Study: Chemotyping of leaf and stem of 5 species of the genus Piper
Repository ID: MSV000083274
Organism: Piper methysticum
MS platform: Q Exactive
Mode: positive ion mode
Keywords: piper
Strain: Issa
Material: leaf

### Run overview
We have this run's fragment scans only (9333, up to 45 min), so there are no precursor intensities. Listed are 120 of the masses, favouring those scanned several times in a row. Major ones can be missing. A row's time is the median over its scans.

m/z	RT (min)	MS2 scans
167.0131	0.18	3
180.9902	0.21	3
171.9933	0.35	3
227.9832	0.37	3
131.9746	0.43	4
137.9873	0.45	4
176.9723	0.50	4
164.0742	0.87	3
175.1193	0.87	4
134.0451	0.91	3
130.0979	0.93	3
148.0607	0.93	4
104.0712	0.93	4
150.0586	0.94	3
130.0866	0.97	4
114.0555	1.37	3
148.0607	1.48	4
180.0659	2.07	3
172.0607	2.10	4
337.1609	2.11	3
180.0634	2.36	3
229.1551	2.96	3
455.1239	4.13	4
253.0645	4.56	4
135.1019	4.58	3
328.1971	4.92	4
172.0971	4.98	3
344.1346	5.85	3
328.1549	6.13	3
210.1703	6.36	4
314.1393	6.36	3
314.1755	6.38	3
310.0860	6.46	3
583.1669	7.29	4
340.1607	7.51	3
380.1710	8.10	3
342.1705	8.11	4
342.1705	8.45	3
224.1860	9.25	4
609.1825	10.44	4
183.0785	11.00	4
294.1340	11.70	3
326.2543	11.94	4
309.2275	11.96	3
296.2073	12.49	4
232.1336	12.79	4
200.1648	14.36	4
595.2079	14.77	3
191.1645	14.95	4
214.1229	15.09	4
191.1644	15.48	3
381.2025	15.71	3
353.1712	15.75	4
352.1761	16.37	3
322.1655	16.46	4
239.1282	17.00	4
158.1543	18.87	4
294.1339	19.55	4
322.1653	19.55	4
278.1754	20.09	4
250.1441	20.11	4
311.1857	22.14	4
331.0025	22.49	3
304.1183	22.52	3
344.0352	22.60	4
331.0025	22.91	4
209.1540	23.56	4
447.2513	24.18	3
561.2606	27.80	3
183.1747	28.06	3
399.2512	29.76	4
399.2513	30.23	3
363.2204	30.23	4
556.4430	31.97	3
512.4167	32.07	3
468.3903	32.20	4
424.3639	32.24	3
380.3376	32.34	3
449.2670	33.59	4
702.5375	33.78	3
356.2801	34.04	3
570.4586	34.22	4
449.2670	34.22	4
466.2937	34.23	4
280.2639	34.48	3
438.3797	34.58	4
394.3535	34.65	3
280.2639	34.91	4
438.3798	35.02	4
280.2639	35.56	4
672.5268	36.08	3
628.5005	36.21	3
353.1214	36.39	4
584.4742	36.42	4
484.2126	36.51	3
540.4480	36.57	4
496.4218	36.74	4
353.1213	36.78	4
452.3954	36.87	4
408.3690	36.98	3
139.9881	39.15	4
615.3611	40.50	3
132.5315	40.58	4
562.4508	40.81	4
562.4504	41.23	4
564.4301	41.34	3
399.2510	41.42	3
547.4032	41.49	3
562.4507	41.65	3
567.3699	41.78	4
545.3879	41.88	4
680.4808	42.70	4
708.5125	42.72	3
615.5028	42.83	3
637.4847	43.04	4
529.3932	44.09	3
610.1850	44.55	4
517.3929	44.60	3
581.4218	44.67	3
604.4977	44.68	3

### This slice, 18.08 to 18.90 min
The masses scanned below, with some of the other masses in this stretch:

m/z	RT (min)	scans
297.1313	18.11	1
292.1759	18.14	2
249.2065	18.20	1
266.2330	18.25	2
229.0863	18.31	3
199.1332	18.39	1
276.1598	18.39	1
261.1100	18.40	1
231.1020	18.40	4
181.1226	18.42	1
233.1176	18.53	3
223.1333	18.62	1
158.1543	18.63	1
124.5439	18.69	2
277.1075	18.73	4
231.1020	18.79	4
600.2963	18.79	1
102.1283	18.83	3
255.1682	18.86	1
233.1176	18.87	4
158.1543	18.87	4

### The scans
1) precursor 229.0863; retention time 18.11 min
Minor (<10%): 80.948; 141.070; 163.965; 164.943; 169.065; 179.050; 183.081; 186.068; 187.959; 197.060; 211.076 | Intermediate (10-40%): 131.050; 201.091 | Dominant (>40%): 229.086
C14H12O3, seen as [M+H]+. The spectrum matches Desmethoxyyangonin, COc1cc(C=Cc2ccccc2)oc(=O)c1 (MSI level 2).
Assigned peaks: m/z 131.050 C9H7O+ (C5H6O2 lost); m/z 141.070 C11H9+ (C3H4O3 lost); m/z 169.065 C12H9O+ (C2H4O2 lost); m/z 179.050 C13H7O+; m/z 183.081 C13H11O+ (CH2O2 lost); m/z 186.068 C12H10O2+•; m/z 197.060 C13H9O2+ (CH4O lost); m/z 201.091 C13H13O2+ (CO lost); m/z 211.076 C14H11O2+ (H2O lost); m/z 229.086 precursor

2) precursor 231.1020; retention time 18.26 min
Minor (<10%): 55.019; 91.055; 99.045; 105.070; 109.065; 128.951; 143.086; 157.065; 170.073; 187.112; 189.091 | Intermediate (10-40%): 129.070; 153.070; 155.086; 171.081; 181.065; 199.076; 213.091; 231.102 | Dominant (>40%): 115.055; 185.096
Putatively Kawain (C14H14O3, [M+H]+): COC1=CC(=O)OC(C=Cc2ccccc2)C1.
Assigned peaks: m/z 55.019 C3H3O+; m/z 91.055 C7H7+ benzyl/tropylium; m/z 99.045 C5H7O2+; m/z 109.065 C7H9O+; m/z 115.055 C9H7+; m/z 129.070 C10H9+; m/z 143.086 C11H11+ (C3H4O3 lost); m/z 153.070 C12H9+ (C2H6O3 lost); m/z 155.086 C12H11+ (C2H4O3 lost); m/z 157.065 C11H9O+ (C3H6O2 lost); m/z 171.081 C12H11O+ (C2H4O2 lost); m/z 181.065 C13H9O+; m/z 185.096 C13H13O+ (CH2O2 lost); m/z 187.112 C13H15O+ (CO2 lost); m/z 189.091 C12H13O2+ (C2H2O lost); m/z 199.076 C13H11O2+ (CH4O lost); m/z 213.091 C14H13O2+ (H2O lost); m/z 231.102 precursor

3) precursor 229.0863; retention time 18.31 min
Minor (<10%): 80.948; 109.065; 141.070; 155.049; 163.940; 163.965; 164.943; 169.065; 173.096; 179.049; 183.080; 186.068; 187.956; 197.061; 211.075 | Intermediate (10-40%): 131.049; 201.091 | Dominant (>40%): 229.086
Desmethoxyyangonin, C14H12O3, [M+H]+, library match (level 2). SMILES COc1cc(C=Cc2ccccc2)oc(=O)c1.
Assigned peaks: m/z 131.049 C9H7O+ (C5H6O2 lost); m/z 141.070 C11H9+ (C3H4O3 lost); m/z 155.049 C11H7O+ (C3H6O2 lost); m/z 169.065 C12H9O+ (C2H4O2 lost); m/z 173.096 C12H13O+ (C2O2 lost); m/z 179.049 C13H7O+; m/z 183.080 C13H11O+ (CH2O2 lost); m/z 186.068 C12H10O2+•; m/z 197.061 C13H9O2+ (CH4O lost); m/z 201.091 C13H13O2+ (CO lost); m/z 211.075 C14H11O2+ (H2O lost); m/z 229.086 precursor

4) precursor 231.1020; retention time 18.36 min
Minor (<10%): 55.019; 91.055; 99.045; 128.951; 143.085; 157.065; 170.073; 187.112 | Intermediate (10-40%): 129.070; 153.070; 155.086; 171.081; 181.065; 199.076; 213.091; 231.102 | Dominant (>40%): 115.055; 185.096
[M+H]+, C14H14O3, COC1=CC(=O)OC(C=Cc2ccccc2)C1, Kawain [level 2].
Assigned peaks: m/z 55.019 C3H3O+; m/z 91.055 C7H7+ benzyl/tropylium; m/z 99.045 C5H7O2+; m/z 115.055 C9H7+; m/z 129.070 C10H9+; m/z 143.085 C11H11+ (C3H4O3 lost); m/z 153.070 C12H9+ (C2H6O3 lost); m/z 155.086 C12H11+ (C2H4O3 lost); m/z 157.065 C11H9O+ (C3H6O2 lost); m/z 171.081 C12H11O+ (C2H4O2 lost); m/z 181.065 C13H9O+; m/z 185.096 C13H13O+ (CH2O2 lost); m/z 187.112 C13H15O+ (CO2 lost); m/z 199.076 C13H11O2+ (CH4O lost); m/z 213.091 C14H13O2+ (H2O lost); m/z 231.102 precursor

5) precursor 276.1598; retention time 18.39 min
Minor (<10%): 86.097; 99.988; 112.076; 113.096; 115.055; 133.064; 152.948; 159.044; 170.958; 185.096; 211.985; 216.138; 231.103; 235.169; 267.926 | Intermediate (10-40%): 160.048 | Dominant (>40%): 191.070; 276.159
Ion formula C16H22NO3+; adduct and structure open.
Assigned peaks: m/z 112.076 C6H10NO+; m/z 113.096 C7H13O+; m/z 133.064 C9H9O+; m/z 185.096 C13H13O+ (C3H9NO2 lost); m/z 191.070 C11H11O3+ (C5H11N lost); m/z 276.159 precursor

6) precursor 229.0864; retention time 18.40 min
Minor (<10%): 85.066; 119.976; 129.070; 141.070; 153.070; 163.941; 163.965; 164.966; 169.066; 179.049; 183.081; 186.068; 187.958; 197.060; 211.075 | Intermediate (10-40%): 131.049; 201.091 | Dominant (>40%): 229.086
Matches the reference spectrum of Desmethoxyyangonin. Formula C14H12O3, ion [M+H]+, structure COc1cc(C=Cc2ccccc2)oc(=O)c1. Regioisomers cannot be ruled out by MS2.
Assigned peaks: m/z 131.049 C9H7O+ (C5H6O2 lost); m/z 141.070 C11H9+ (C3H4O3 lost); m/z 153.070 C12H9+ (C2H4O3 lost); m/z 169.066 C12H9O+ (C2H4O2 lost); m/z 179.049 C13H7O+; m/z 183.081 C13H11O+ (CH2O2 lost); m/z 186.068 C12H10O2+•; m/z 197.060 C13H9O2+ (CH4O lost); m/z 201.091 C13H13O2+ (CO lost); m/z 229.086 precursor

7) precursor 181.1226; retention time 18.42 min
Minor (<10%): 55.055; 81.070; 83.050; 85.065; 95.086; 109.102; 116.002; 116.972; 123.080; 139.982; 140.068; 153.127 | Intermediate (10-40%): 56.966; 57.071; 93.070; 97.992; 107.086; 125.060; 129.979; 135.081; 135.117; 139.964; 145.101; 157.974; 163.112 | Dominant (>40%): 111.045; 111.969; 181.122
C11H17O2+; most likely C11H16O2 as [M+H]+. No structure assigned.
Assigned peaks: m/z 55.055 C4H7+; m/z 57.071 C4H9+; m/z 83.050 C5H7O+ (C6H10O lost); m/z 85.065 C5H9O+ (C6H8O lost); m/z 93.070 C7H9+ (C4H8O2 lost); m/z 95.086 C7H11+ (C4H6O2 lost); m/z 107.086 C8H11+ (C3H6O2 lost); m/z 111.045 C6H7O2+ (C5H10 lost); m/z 125.060 C7H9O2+ (C4H8 lost); m/z 135.081 C9H11O+ (C2H6O lost); m/z 135.117 C10H15+ (CH2O2 lost); m/z 145.101 C11H13+ (2 H2O lost); m/z 163.112 C11H15O+ (H2O lost); m/z 181.122 precursor

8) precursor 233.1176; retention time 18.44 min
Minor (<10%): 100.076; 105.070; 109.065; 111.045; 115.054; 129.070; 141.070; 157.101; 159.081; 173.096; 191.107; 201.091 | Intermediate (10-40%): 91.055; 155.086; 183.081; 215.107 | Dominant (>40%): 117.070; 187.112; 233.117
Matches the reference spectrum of Dihydrokavain. Formula C14H16O3, ion [M+H]+, structure COC1=CC(=O)OC(CCc2ccccc2)C1. Regioisomers cannot be ruled out by MS2.
Assigned peaks: m/z 91.055 C7H7+ benzyl/tropylium; m/z 105.070 C8H9+ (*CCc1ccccc1); m/z 109.065 C7H9O+; m/z 111.045 C6H7O2+; m/z 115.054 C9H7+; m/z 117.070 C9H9+; m/z 129.070 C10H9+; m/z 141.070 C11H9+ (C3H8O3 lost); m/z 155.086 C12H11+ (C2H6O3 lost); m/z 157.101 C12H13+ (C2H4O3 lost); m/z 159.081 C11H11O+ (C3H6O2 lost); m/z 173.096 C12H13O+ (C2H4O2 lost); m/z 183.081 C13H11O+; m/z 187.112 C13H15O+ (CH2O2 lost); m/z 191.107 C12H15O2+ (C2H2O lost); m/z 201.091 C13H13O2+ (CH4O lost); m/z 215.107 C14H15O2+ (H2O lost); m/z 233.117 precursor

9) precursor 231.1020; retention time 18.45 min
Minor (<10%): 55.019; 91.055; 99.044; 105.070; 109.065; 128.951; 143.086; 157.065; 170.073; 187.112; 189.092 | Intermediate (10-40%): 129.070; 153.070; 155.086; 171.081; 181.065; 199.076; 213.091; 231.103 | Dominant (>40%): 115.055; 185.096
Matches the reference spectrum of Kawain. Formula C14H14O3, ion [M+H]+, structure C1=C(OC)CC(C=Cc2ccccc2)OC1=O.
Assigned peaks: m/z 55.019 C3H3O+; m/z 91.055 C7H7+ benzyl/tropylium; m/z 99.044 C5H7O2+; m/z 109.065 C7H9O+; m/z 115.055 C9H7+; m/z 129.070 C10H9+; m/z 143.086 C11H11+ (C3H4O3 lost); m/z 153.070 C12H9+ (C2H6O3 lost); m/z 155.086 C12H11+ (C2H4O3 lost); m/z 157.065 C11H9O+ (C3H6O2 lost); m/z 171.081 C12H11O+ (C2H4O2 lost); m/z 181.065 C13H9O+; m/z 185.096 C13H13O+ (CH2O2 lost); m/z 187.112 C13H15O+ (CO2 lost); m/z 189.092 C12H13O2+ (C2H2O lost); m/z 199.076 C13H11O2+ (CH4O lost); m/z 213.091 C14H13O2+ (H2O lost); m/z 231.103 precursor

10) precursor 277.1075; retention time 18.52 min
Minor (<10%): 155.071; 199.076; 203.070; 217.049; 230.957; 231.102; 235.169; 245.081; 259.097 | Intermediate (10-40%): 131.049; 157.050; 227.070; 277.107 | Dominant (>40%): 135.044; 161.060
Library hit: 7,8-dihydromethysticin; C15H16O5; [M+H]+; C1=C(OC)CC(CCc2ccc3c(c2)OCO3)OC1=O.
Assigned peaks: m/z 131.049 C9H7O+; m/z 135.044 C8H7O2+ methylenedioxybenzyl or methoxybenzoyl; m/z 155.071 C8H11O3+ (*CCC1CC(OC)=CC(=O)O1); m/z 161.060 C10H9O2+; m/z 199.076 C13H11O2+ (C2H6O3 lost); m/z 203.070 C12H11O3+ (C3H6O2 lost); m/z 217.049 C12H9O4+ (C3H8O lost); m/z 227.070 C14H11O3+; m/z 231.102 C14H15O3+ (CH2O2 lost); m/z 245.081 C14H13O4+ (CH4O lost); m/z 259.097 C15H15O4+ (H2O lost); m/z 277.107 precursor

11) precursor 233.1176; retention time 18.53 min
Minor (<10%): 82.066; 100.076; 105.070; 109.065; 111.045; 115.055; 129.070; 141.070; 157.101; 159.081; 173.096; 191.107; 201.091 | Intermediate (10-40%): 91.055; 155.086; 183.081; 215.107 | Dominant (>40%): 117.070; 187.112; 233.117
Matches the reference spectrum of Dihydrokavain. Formula C14H16O3, ion [M+H]+, structure COC1=CC(=O)OC(CCc2ccccc2)C1.
Assigned peaks: m/z 91.055 C7H7+ benzyl/tropylium; m/z 105.070 C8H9+ (*CCc1ccccc1); m/z 109.065 C7H9O+; m/z 111.045 C6H7O2+; m/z 115.055 C9H7+; m/z 117.070 C9H9+; m/z 129.070 C10H9+; m/z 141.070 C11H9+ (C3H8O3 lost); m/z 155.086 C12H11+ (C2H6O3 lost); m/z 157.101 C12H13+ (C2H4O3 lost); m/z 159.081 C11H11O+ (C3H6O2 lost); m/z 173.096 C12H13O+ (C2H4O2 lost); m/z 183.081 C13H11O+; m/z 187.112 C13H15O+ (CH2O2 lost); m/z 191.107 C12H15O2+ (C2H2O lost); m/z 201.091 C13H13O2+ (CH4O lost); m/z 215.107 C14H15O2+ (H2O lost); m/z 233.117 precursor

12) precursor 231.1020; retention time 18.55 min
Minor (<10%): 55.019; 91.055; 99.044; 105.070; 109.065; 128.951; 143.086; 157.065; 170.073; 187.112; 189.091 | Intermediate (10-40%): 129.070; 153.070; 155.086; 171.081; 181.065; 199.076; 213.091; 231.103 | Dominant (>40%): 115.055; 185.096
[M+H]+, C14H14O3, COC1=CC(=O)OC(C=Cc2ccccc2)C1, Kawain [level 2].
Assigned peaks: m/z 55.019 C3H3O+; m/z 91.055 C7H7+ benzyl/tropylium; m/z 99.044 C5H7O2+; m/z 109.065 C7H9O+; m/z 115.055 C9H7+; m/z 129.070 C10H9+; m/z 143.086 C11H11+ (C3H4O3 lost); m/z 153.070 C12H9+ (C2H6O3 lost); m/z 155.086 C12H11+ (C2H4O3 lost); m/z 157.065 C11H9O+ (C3H6O2 lost); m/z 171.081 C12H11O+ (C2H4O2 lost); m/z 181.065 C13H9O+; m/z 185.096 C13H13O+ (CH2O2 lost); m/z 187.112 C13H15O+ (CO2 lost); m/z 189.091 C12H13O2+ (C2H2O lost); m/z 199.076 C13H11O2+ (CH4O lost); m/z 213.091 C14H13O2+ (H2O lost); m/z 231.103 precursor

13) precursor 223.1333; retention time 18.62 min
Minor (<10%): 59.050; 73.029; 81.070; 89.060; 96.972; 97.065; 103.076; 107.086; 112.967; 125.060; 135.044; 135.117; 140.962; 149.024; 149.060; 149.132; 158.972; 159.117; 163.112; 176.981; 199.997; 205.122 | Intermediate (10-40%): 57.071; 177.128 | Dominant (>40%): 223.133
C13H19O3+; most likely C13H18O3 as [M+H]+. No structure assigned.
Assigned peaks: m/z 57.071 C4H9+; m/z 59.050 C3H7O+; m/z 73.029 C3H5O2+; m/z 81.070 C6H9+; m/z 97.065 C6H9O+; m/z 103.076 C5H11O2+; m/z 107.086 C8H11+; m/z 125.060 C7H9O2+ (C6H10O lost); m/z 135.044 C8H7O2+ (C5H12O lost); m/z 135.117 C10H15+ (C3H4O3 lost); m/z 149.060 C9H9O2+ (C4H10O lost); m/z 149.132 C11H17+ (C2H2O3 lost); m/z 159.117 C12H15+ (CH2O2 + H2O lost); m/z 163.112 C11H15O+ (C2H4O2 lost); m/z 177.128 C12H17O+ (CH2O2 lost); m/z 205.122 C13H17O2+ (H2O lost); m/z 223.133 precursor

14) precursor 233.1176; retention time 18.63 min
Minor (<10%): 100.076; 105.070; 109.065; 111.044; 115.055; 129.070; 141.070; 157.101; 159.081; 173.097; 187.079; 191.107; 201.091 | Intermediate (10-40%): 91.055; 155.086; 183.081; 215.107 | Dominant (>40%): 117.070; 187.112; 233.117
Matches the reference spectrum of Dihydrokavain. Formula C14H16O3, ion [M+H]+, structure COC1=CC(=O)OC(CCc2ccccc2)C1.
Assigned peaks: m/z 91.055 C7H7+ benzyl/tropylium; m/z 105.070 C8H9+ (*CCc1ccccc1); m/z 109.065 C7H9O+; m/z 111.044 C6H7O2+; m/z 115.055 C9H7+; m/z 117.070 C9H9+; m/z 129.070 C10H9+; m/z 141.070 C11H9+ (C3H8O3 lost); m/z 155.086 C12H11+ (C2H6O3 lost); m/z 157.101 C12H13+ (C2H4O3 lost); m/z 159.081 C11H11O+ (C3H6O2 lost); m/z 173.097 C12H13O+ (C2H4O2 lost); m/z 183.081 C13H11O+; m/z 187.112 C13H15O+ (CH2O2 lost); m/z 191.107 C12H15O2+ (C2H2O lost); m/z 201.091 C13H13O2+ (CH4O lost); m/z 215.107 C14H15O2+ (H2O lost); m/z 233.117 precursor

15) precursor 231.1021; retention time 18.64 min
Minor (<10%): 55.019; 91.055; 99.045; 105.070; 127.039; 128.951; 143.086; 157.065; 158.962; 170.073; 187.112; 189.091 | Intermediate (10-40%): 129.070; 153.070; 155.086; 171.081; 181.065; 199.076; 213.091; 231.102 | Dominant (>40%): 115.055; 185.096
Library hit: Kawain; C14H14O3; [M+H]+; COC1=CC(=O)OC(C=Cc2ccccc2)C1.
Assigned peaks: m/z 55.019 C3H3O+; m/z 91.055 C7H7+ benzyl/tropylium; m/z 99.045 C5H7O2+; m/z 115.055 C9H7+; m/z 127.039 C6H7O3+ (*C1CC(OC)=CC(=O)O1); m/z 129.070 C10H9+; m/z 143.086 C11H11+ (C3H4O3 lost); m/z 153.070 C12H9+ (C2H6O3 lost); m/z 155.086 C12H11+ (C2H4O3 lost); m/z 157.065 C11H9O+ (C3H6O2 lost); m/z 171.081 C12H11O+ (C2H4O2 lost); m/z 181.065 C13H9O+; m/z 185.096 C13H13O+ (CH2O2 lost); m/z 187.112 C13H15O+ (CO2 lost); m/z 189.091 C12H13O2+ (C2H2O lost); m/z 199.076 C13H11O2+ (CH4O lost); m/z 213.091 C14H13O2+ (H2O lost); m/z 231.102 precursor

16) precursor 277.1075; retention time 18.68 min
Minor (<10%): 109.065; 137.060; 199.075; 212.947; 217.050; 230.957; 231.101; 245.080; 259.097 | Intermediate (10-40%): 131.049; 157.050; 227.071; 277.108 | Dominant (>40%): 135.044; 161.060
Level 2: 7,8-dihydromethysticin | C15H16O5 | [M+H]+ | COC1=CC(=O)OC(CCc2ccc3c(c2)OCO3)C1.
Assigned peaks: m/z 109.065 C7H9O+; m/z 131.049 C9H7O+; m/z 135.044 C8H7O2+ methylenedioxybenzyl or methoxybenzoyl; m/z 137.060 C8H9O2+ (*Cc1ccc2c(c1)OCO2); m/z 161.060 C10H9O2+; m/z 199.075 C13H11O2+ (C2H6O3 lost); m/z 217.050 C12H9O4+ (C3H8O lost); m/z 227.071 C14H11O3+; m/z 231.101 C14H15O3+ (CH2O2 lost); m/z 245.080 C14H13O4+ (CH4O lost); m/z 259.097 C15H15O4+ (H2O lost); m/z 277.108 precursor

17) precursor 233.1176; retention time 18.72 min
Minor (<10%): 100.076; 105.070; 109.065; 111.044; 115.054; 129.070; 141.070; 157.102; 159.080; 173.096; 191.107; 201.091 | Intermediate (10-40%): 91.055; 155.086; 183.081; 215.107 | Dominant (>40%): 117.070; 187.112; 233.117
[M+H]+ of Dihydrokavain (C14H16O3); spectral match. COC1=CC(=O)OC(CCc2ccccc2)C1.
Assigned peaks: m/z 91.055 C7H7+ benzyl/tropylium; m/z 105.070 C8H9+ (*CCc1ccccc1); m/z 109.065 C7H9O+; m/z 111.044 C6H7O2+; m/z 115.054 C9H7+; m/z 117.070 C9H9+; m/z 129.070 C10H9+; m/z 141.070 C11H9+ (C3H8O3 lost); m/z 155.086 C12H11+ (C2H6O3 lost); m/z 157.102 C12H13+ (C2H4O3 lost); m/z 159.080 C11H11O+ (C3H6O2 lost); m/z 173.096 C12H13O+ (C2H4O2 lost); m/z 183.081 C13H11O+; m/z 187.112 C13H15O+ (CH2O2 lost); m/z 191.107 C12H15O2+ (C2H2O lost); m/z 201.091 C13H13O2+ (CH4O lost); m/z 215.107 C14H15O2+ (H2O lost); m/z 233.117 precursor

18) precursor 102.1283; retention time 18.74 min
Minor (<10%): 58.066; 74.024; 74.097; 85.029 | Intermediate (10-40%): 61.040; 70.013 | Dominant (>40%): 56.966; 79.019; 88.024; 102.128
Tentative composition C6H16N+. The call may need more than this one scan. Some main peaks are unassigned, so the spectrum may be mixed.

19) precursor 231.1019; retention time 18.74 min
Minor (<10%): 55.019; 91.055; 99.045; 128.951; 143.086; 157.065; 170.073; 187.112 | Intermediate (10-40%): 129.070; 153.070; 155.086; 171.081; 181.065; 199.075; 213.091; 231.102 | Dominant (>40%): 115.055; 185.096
C14H14O3, seen as [M+H]+. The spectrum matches Kawain, c1cccc(C=CC2CC(OC)=CC(=O)O2)c1 (MSI level 2).
Assigned peaks: m/z 55.019 C3H3O+; m/z 91.055 C7H7+ benzyl/tropylium; m/z 99.045 C5H7O2+; m/z 115.055 C9H7+; m/z 129.070 C10H9+; m/z 143.086 C11H11+ (C3H4O3 lost); m/z 153.070 C12H9+ (C2H6O3 lost); m/z 155.086 C12H11+ (C2H4O3 lost); m/z 157.065 C11H9O+ (C3H6O2 lost); m/z 171.081 C12H11O+ (C2H4O2 lost); m/z 181.065 C13H9O+; m/z 185.096 C13H13O+ (CH2O2 lost); m/z 187.112 C13H15O+ (CO2 lost); m/z 199.075 C13H11O2+ (CH4O lost); m/z 213.091 C14H13O2+ (H2O lost); m/z 231.102 precursor

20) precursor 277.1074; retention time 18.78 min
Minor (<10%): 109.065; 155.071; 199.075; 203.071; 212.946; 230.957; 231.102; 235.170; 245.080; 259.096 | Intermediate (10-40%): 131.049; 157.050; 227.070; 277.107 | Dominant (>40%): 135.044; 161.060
Level 2: 7,8-dihydromethysticin | C15H16O5 | [M+H]+ | COC1=CC(=O)OC(CCc2ccc3c(c2)OCO3)C1.
Assigned peaks: m/z 109.065 C7H9O+; m/z 131.049 C9H7O+; m/z 135.044 C8H7O2+ methylenedioxybenzyl or methoxybenzoyl; m/z 155.071 C8H11O3+ (*CCC1CC(OC)=CC(=O)O1); m/z 161.060 C10H9O2+; m/z 199.075 C13H11O2+ (C2H6O3 lost); m/z 203.071 C12H11O3+ (C3H6O2 lost); m/z 227.070 C14H11O3+; m/z 231.102 C14H15O3+ (CH2O2 lost); m/z 259.096 C15H15O4+ (H2O lost); m/z 277.107 precursor

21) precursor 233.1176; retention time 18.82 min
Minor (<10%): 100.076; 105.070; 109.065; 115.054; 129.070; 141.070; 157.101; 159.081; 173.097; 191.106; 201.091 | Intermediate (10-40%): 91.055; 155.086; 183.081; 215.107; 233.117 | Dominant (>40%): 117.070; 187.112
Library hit: Dihydrokavain; C14H16O3; [M+H]+; COC1=CC(=O)OC(CCc2ccccc2)C1.
Assigned peaks: m/z 91.055 C7H7+ benzyl/tropylium; m/z 105.070 C8H9+ (*CCc1ccccc1); m/z 109.065 C7H9O+; m/z 115.054 C9H7+; m/z 117.070 C9H9+; m/z 129.070 C10H9+; m/z 141.070 C11H9+ (C3H8O3 lost); m/z 155.086 C12H11+ (C2H6O3 lost); m/z 157.101 C12H13+ (C2H4O3 lost); m/z 159.081 C11H11O+ (C3H6O2 lost); m/z 173.097 C12H13O+ (C2H4O2 lost); m/z 183.081 C13H11O+; m/z 187.112 C13H15O+ (CH2O2 lost); m/z 191.106 C12H15O2+ (C2H2O lost); m/z 201.091 C13H13O2+ (CH4O lost); m/z 215.107 C14H15O2+ (H2O lost); m/z 233.117 precursor

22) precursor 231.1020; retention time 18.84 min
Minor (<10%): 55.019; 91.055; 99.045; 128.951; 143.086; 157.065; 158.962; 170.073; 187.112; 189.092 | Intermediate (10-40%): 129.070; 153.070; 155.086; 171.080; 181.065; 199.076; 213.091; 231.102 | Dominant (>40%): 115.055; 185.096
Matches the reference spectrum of Kawain. Formula C14H14O3, ion [M+H]+, structure COC1=CC(=O)OC(C=Cc2ccccc2)C1. A positional isomer or stereoisomer could give the same spectrum.
Assigned peaks: m/z 55.019 C3H3O+; m/z 91.055 C7H7+ benzyl/tropylium; m/z 99.045 C5H7O2+; m/z 115.055 C9H7+; m/z 129.070 C10H9+; m/z 143.086 C11H11+ (C3H4O3 lost); m/z 153.070 C12H9+ (C2H6O3 lost); m/z 155.086 C12H11+ (C2H4O3 lost); m/z 157.065 C11H9O+ (C3H6O2 lost); m/z 171.080 C12H11O+ (C2H4O2 lost); m/z 181.065 C13H9O+; m/z 185.096 C13H13O+ (CH2O2 lost); m/z 187.112 C13H15O+ (CO2 lost); m/z 189.092 C12H13O2+ (C2H2O lost); m/z 199.076 C13H11O2+ (CH4O lost); m/z 213.091 C14H13O2+ (H2O lost); m/z 231.102 precursor

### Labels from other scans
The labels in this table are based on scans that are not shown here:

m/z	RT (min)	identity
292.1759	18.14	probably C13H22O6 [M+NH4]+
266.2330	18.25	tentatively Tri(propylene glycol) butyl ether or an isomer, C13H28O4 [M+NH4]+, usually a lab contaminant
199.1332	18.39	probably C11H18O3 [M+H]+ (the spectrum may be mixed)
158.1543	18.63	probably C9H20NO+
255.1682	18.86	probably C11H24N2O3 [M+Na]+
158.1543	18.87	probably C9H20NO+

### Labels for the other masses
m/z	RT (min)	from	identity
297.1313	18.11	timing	probably [M+Na]+ of the molecule that gives 292.1759 (C13H22O6)
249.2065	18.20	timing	probably [M+H]+ of the molecule that gives 266.2330 (tentatively Tri(propylene glycol) butyl ether or an isomer), usually a lab contaminant
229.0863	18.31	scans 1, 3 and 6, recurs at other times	putatively Desmethoxyyangonin, C14H12O3 [M+H]+ (perhaps background, or a peak's tail)
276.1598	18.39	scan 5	C16H22NO3+
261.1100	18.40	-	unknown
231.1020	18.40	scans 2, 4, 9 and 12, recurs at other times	putatively Kawain, C14H14O3 [M+H]+ (perhaps background, or a peak's tail)
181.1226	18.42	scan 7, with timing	probably [M+H-H2O]+ of the molecule that gives 199.1332 (C11H18O3)
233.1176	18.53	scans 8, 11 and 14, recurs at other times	putatively Dihydrokavain, C14H16O3 [M+H]+ (perhaps background, or a peak's tail)
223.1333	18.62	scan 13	probably C13H18O3 [M+H]+
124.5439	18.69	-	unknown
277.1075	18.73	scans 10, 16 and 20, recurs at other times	putatively 7,8-dihydromethysticin, C15H16O5 [M+H]+ (perhaps background, or a peak's tail)
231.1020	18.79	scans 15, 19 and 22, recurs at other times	putatively Kawain, C14H14O3 [M+H]+ (perhaps background, or a peak's tail)
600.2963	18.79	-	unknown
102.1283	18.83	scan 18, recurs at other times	tentatively C6H16N+ (the spectrum may be mixed) (perhaps background, or a peak's tail)
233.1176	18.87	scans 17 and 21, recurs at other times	putatively Dihydrokavain, C14H16O3 [M+H]+ (perhaps background, or a peak's tail)

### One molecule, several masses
- At 18.14 min, 2 masses probably come from one molecule, C13H22O6: 292.1759 [M+NH4]+ and 297.1313 [M+Na]+.
- At 18.25 min, 2 masses probably come from one molecule, tentatively Tri(propylene glycol) butyl ether or an isomer (C13H28O4), usually a lab contaminant: 266.2330 [M+NH4]+ and 249.2065 [M+H]+.
- At 18.39 min, 2 masses probably come from one molecule, C11H18O3: 199.1332 [M+H]+ and 181.1226 [M+H-H2O]+.